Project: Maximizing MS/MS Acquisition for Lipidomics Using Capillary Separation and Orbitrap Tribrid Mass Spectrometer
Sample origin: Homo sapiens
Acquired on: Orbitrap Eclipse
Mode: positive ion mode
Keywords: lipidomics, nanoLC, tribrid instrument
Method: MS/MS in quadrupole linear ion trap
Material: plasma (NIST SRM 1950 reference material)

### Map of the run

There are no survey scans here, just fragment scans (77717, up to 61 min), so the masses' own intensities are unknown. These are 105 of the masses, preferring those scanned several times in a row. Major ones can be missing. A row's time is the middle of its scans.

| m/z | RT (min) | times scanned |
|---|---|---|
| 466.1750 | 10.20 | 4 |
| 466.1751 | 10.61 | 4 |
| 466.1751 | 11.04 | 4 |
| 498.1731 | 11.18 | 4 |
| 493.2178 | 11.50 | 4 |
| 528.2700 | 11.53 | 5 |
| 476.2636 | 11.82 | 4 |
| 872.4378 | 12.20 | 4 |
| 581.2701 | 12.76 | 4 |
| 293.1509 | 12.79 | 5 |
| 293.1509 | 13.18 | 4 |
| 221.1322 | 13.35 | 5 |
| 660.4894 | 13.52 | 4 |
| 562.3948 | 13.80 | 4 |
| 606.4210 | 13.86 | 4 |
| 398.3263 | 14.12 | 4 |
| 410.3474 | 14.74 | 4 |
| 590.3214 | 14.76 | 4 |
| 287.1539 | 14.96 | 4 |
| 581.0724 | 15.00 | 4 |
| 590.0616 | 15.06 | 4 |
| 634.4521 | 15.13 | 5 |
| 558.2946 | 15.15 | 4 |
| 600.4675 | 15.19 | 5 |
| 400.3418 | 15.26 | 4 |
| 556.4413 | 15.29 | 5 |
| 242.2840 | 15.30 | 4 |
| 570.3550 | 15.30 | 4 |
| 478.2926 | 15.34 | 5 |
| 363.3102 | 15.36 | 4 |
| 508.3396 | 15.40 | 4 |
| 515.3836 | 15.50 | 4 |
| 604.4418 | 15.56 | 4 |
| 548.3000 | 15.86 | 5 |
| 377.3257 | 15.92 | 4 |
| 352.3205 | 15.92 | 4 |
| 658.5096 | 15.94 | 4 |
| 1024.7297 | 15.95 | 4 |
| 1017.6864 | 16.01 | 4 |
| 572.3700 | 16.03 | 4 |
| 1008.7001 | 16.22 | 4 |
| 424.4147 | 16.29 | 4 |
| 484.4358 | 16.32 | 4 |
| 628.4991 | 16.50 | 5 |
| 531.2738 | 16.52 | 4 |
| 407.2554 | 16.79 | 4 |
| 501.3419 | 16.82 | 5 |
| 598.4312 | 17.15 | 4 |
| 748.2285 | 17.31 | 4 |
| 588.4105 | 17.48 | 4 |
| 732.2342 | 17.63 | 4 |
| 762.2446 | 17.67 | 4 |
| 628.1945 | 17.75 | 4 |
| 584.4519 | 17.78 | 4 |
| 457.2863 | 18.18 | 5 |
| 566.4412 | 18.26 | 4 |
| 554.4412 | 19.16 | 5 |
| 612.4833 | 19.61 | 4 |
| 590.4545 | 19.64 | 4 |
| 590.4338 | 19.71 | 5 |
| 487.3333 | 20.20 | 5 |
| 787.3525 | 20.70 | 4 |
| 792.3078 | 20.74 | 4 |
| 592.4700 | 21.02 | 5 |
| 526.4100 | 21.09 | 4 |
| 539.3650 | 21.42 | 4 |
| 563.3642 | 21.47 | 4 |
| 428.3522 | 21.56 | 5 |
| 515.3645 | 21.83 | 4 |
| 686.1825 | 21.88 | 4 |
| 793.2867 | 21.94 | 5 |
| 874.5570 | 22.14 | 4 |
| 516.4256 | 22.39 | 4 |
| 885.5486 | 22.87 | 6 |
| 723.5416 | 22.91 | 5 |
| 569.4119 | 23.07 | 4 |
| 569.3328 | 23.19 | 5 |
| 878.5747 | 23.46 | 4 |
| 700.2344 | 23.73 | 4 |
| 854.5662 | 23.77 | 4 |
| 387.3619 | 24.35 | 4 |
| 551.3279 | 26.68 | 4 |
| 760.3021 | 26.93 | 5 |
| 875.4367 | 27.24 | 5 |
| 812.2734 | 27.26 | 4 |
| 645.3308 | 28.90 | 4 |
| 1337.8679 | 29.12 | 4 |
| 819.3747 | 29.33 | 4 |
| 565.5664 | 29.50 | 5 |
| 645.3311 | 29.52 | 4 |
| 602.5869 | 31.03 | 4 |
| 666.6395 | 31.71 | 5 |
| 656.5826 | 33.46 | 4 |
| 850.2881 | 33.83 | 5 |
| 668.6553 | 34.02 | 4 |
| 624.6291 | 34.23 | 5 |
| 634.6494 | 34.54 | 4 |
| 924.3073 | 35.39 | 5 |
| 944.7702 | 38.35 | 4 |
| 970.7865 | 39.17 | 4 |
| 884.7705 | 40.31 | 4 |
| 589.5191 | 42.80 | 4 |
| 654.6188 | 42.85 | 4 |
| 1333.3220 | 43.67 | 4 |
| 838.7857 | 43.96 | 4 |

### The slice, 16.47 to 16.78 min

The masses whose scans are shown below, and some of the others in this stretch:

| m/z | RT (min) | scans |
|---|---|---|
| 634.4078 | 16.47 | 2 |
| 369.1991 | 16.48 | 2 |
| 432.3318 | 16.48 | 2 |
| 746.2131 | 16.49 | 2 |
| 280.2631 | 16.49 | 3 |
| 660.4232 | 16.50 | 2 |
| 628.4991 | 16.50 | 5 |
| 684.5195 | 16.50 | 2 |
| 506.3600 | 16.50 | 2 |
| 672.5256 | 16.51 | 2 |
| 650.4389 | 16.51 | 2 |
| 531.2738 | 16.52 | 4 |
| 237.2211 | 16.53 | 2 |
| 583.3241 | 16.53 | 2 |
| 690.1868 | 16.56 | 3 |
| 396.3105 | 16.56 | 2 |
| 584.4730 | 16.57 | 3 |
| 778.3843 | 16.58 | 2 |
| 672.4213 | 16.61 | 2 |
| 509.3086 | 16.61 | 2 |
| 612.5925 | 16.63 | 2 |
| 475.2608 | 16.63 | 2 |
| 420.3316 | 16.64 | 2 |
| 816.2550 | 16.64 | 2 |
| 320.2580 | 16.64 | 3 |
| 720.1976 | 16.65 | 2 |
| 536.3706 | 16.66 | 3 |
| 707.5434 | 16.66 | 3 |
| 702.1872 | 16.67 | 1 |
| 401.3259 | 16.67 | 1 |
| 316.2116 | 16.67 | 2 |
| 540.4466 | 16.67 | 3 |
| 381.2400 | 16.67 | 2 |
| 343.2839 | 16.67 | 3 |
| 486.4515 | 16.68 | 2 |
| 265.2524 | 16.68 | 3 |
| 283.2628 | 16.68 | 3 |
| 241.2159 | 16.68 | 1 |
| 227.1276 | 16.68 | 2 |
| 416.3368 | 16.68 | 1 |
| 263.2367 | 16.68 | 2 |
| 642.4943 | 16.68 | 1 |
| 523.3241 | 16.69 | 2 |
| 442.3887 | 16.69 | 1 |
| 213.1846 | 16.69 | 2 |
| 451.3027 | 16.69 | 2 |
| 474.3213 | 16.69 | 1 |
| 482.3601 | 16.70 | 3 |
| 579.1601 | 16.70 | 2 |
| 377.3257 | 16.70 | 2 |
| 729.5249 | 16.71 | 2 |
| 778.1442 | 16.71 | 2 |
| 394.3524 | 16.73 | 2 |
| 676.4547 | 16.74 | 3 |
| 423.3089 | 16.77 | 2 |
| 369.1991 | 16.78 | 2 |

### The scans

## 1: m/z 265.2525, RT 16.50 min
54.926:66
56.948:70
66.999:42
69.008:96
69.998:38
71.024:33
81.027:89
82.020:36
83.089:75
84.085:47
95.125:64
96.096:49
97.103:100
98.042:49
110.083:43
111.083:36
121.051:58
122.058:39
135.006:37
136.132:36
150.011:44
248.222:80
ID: Ion formula C18H33O+; adduct and structure open. This scan alone may not settle the call. Much of the strong signal is not assigned to this ion.

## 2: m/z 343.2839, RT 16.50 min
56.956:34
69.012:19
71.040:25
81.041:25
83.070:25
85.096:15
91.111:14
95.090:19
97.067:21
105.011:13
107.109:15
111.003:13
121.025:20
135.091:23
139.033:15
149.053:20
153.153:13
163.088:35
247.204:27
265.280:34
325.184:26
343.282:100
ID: Ion formula C20H39O4+; adduct and structure open. This scan alone may not settle the call. Much of the strong signal is not assigned to this ion.

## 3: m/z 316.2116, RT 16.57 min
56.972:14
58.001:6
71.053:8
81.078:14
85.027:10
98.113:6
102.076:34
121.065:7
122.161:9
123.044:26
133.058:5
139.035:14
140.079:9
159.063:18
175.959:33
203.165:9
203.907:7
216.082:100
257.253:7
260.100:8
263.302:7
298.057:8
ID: No confident formula. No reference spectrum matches.

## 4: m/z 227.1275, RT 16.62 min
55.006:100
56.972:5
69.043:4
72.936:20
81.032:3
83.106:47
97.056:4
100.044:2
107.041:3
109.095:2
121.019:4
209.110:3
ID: Ion formula C12H19O4+; adduct and structure open. This scan alone may not settle the call. Much of the strong signal is not assigned to this ion.

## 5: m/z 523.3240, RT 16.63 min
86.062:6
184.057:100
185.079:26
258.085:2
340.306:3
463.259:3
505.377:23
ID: Ion C27H48NaO8+, likely [M+Na]+ of C27H48O8; structure open. This scan alone may not settle the call. (p = 0.88).
Ranked candidates for C27H48O8 [M+Na]+:
2,3-diacetyloxypropyl 12-acetyloxyoctadecanoate, CCCCCCC(CCCCCCCCCCC(=O)OCC(COC(C)=O)OC(C)=O)OC(C)=O, p=0.19
2,3-diacetyloxypropyl 3-acetyloxyoctadecanoate, CCCCCCCCCCCCCCCC(CC(=O)OCC(COC(C)=O)OC(C)=O)OC(C)=O, p=0.07
2,3-diacetyloxypropyl 10-acetyloxyoctadecanoate, CCCCCCCCC(CCCCCCCCC(=O)OCC(COC(C)=O)OC(C)=O)OC(C)=O, p=0.04
2,3-diacetyloxypropyl 9-acetyloxyoctadecanoate, CCCCCCCCCC(CCCCCCCC(=O)OCC(COC(C)=O)OC(C)=O)OC(C)=O, p=0.04
CCCCCCCC(CCCCCCCCCC(=O)OCC(COC(C)=O)OC(C)=O)OC(C)=O, p=0.04
other, p=0.62

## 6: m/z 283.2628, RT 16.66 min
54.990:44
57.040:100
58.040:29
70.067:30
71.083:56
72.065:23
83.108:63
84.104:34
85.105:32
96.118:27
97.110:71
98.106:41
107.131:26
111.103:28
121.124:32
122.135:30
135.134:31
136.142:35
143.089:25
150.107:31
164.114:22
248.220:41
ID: No confident formula. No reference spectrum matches.

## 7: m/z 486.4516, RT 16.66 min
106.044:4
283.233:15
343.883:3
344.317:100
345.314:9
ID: Best ion formula, uncertain: C29H60NO4+. This scan alone may not settle the call.

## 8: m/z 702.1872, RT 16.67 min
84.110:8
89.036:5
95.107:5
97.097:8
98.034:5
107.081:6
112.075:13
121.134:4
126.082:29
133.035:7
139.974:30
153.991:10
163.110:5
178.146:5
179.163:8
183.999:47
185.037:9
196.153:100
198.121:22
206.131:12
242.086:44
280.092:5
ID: No confident formula. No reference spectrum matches.

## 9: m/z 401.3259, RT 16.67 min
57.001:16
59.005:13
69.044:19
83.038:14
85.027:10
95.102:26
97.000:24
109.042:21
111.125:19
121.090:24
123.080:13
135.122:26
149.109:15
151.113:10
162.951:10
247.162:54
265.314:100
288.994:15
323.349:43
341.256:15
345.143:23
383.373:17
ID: Best ion formula, uncertain: C23H45O5+. This ion alone may not settle the call. Much of the strong signal is not assigned to this ion.

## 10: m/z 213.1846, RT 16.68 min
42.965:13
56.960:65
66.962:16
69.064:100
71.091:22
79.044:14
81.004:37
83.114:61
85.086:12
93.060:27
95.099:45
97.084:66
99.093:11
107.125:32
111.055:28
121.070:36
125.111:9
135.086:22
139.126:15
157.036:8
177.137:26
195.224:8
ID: Ion formula C13H25O2+; adduct and structure open. This scan alone may not settle the call. Much of the strong signal is not assigned to this ion.

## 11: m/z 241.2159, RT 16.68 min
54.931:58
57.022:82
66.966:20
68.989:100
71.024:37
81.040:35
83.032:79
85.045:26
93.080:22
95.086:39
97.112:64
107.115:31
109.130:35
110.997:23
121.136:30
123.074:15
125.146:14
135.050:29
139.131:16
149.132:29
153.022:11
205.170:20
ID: Ion formula C15H29O2+; adduct and structure open. This scan alone may not settle the call. Much of the strong signal is not assigned to this ion.

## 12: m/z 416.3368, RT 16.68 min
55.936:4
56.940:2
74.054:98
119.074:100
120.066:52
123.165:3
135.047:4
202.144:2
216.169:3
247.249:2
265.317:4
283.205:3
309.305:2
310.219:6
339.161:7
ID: Best ion formula, uncertain: C23H46NO5+.

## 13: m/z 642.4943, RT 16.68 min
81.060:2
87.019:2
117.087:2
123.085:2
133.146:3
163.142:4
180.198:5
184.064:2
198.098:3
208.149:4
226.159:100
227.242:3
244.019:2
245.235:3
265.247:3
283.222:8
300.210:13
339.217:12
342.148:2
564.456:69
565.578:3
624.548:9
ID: Tentatively the lipid HexCer 30:2;O2 (C36H67NO8, [M+H]+). This scan alone may not settle the call. (p = 0.69).
Peak assignments:
226.159 C16H20N+
339.217 C22H29NO2+•

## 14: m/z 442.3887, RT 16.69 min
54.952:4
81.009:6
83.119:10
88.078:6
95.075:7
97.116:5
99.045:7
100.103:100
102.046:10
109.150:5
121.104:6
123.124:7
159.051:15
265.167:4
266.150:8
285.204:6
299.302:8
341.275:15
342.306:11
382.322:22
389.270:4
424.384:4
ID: Best ion formula, uncertain: C26H52NO4+. Much of the strong signal is not assigned to this ion.

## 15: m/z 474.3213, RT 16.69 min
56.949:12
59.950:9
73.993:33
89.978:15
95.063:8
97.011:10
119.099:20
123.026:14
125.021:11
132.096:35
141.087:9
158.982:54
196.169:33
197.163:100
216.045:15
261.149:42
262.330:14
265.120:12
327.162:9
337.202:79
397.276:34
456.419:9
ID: Best ion formula, uncertain: C28H44NO5+. Much of the strong signal is not assigned to this ion.

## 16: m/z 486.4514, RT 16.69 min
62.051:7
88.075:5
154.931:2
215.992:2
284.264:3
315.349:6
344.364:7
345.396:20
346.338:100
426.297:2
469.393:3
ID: Best ion formula, uncertain: C29H60NO4+. This scan alone may not settle the call. Much of the strong signal is not assigned to this ion.

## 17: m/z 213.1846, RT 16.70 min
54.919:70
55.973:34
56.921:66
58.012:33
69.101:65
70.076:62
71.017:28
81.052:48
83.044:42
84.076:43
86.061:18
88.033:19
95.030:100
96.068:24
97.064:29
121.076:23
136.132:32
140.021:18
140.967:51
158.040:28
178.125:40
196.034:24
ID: Ion formula C13H25O2+; adduct and structure open. This scan alone may not settle the call. Much of the strong signal is not assigned to this ion.

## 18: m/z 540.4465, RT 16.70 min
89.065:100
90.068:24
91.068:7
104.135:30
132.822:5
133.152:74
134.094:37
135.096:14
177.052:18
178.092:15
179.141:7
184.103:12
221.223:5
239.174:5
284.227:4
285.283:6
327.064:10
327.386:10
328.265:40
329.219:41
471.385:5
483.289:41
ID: Ion formula C28H62NO8+; adduct and structure open. This scan alone may not settle the call. Much of the strong signal is not assigned to this ion.

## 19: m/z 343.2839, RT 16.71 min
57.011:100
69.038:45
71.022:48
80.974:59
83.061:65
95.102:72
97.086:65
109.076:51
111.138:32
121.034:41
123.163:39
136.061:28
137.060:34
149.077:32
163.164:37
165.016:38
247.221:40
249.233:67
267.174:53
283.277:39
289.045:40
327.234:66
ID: Best ion formula, uncertain: C20H39O4+. This scan alone may not settle the call. Much of the strong signal is not assigned to this ion.

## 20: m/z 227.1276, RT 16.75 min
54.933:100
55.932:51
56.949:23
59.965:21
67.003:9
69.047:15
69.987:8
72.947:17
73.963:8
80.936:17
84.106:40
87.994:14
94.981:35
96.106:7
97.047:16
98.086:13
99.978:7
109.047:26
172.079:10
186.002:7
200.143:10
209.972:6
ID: Ion formula C12H19O4+; adduct and structure open. This scan alone may not settle the call. Much of the strong signal is not assigned to this ion.

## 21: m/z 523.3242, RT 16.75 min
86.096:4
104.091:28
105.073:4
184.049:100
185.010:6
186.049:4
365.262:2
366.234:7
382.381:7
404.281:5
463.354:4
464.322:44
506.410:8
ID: Ion C27H48NaO8+, likely [M+Na]+ of C27H48O8; structure open. This scan alone may not settle the call. (p = 0.93).
Ranked candidates for C27H48O8 [M+Na]+:
2,3-diacetyloxypropyl 12-acetyloxyoctadecanoate, CCCCCCC(CCCCCCCCCCC(=O)OCC(COC(C)=O)OC(C)=O)OC(C)=O, p=0.21
2,3-diacetyloxypropyl 3-acetyloxyoctadecanoate, CCCCCCCCCCCCCCCC(CC(=O)OCC(COC(C)=O)OC(C)=O)OC(C)=O, p=0.08
2,3-diacetyloxypropyl 10-acetyloxyoctadecanoate, CCCCCCCCC(CCCCCCCCC(=O)OCC(COC(C)=O)OC(C)=O)OC(C)=O, p=0.04
2,3-diacetyloxypropyl 9-acetyloxyoctadecanoate, CCCCCCCCCC(CCCCCCCC(=O)OCC(COC(C)=O)OC(C)=O)OC(C)=O, p=0.04
CCCCCCCC(CCCCCCCCCC(=O)OCC(COC(C)=O)OC(C)=O)OC(C)=O, p=0.04
other, p=0.59

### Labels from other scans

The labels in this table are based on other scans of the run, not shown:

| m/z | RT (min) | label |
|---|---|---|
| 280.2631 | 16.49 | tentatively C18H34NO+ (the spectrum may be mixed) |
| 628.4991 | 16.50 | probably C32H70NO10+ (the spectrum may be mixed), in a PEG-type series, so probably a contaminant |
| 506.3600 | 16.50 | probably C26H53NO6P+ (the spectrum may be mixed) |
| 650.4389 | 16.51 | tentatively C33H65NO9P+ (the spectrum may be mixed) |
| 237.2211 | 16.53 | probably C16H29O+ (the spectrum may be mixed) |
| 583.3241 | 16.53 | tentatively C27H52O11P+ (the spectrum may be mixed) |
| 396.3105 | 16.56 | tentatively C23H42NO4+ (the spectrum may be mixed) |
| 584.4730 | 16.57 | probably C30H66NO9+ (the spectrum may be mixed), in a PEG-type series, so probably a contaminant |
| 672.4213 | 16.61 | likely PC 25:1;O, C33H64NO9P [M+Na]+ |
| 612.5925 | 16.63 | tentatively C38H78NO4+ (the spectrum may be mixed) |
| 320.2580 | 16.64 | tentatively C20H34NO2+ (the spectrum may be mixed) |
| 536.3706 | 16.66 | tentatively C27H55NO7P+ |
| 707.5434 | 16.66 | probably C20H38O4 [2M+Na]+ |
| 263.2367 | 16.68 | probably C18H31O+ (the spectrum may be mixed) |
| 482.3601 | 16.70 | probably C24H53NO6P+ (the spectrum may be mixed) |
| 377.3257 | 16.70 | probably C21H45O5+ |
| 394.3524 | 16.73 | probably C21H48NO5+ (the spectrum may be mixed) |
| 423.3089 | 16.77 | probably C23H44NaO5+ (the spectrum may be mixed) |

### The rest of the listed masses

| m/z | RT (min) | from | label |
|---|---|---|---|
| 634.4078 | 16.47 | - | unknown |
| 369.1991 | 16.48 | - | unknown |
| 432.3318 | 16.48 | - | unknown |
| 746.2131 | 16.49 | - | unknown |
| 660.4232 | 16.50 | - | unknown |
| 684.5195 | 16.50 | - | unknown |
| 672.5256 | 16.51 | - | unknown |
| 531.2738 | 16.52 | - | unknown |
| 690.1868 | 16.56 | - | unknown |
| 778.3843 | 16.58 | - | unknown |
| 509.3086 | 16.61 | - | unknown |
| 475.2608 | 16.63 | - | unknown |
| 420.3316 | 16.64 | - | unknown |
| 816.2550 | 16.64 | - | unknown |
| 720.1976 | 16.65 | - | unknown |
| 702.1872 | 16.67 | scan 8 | unknown |
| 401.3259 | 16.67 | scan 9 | tentatively C23H45O5+ (the spectrum may be mixed) |
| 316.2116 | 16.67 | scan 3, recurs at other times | unknown (perhaps background, or a peak's tail) |
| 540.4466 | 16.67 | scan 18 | probably C28H62NO8+ (the spectrum may be mixed), in a PEG-type series, so probably a contaminant |
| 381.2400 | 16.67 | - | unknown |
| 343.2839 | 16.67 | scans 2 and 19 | probably C20H39O4+ (the spectrum may be mixed) |
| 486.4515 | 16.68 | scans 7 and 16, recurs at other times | tentatively C29H60NO4+ (perhaps background, or a peak's tail) |
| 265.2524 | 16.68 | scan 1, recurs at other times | probably C18H33O+ (the spectrum may be mixed) (perhaps background, or a peak's tail) |
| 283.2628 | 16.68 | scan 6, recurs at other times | unknown (perhaps background, or a peak's tail) |
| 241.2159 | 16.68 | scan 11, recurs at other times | probably C15H29O2+ (the spectrum may be mixed) (perhaps background, or a peak's tail) |
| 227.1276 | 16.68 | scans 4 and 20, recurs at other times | probably C12H19O4+ (the spectrum may be mixed) (perhaps background, or a peak's tail) |
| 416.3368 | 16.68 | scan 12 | tentatively C23H46NO5+ |
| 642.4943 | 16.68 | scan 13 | tentatively HexCer 30:2;O2, C36H67NO8 [M+H]+ |
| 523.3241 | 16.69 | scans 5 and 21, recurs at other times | probably C27H48O8 [M+Na]+ (perhaps background, or a peak's tail) |
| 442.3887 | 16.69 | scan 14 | tentatively C26H52NO4+ (the spectrum may be mixed) |
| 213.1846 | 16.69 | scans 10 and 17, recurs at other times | probably C13H25O2+ (the spectrum may be mixed) (perhaps background, or a peak's tail) |
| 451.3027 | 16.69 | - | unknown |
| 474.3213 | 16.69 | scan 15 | tentatively C28H44NO5+ (the spectrum may be mixed) |
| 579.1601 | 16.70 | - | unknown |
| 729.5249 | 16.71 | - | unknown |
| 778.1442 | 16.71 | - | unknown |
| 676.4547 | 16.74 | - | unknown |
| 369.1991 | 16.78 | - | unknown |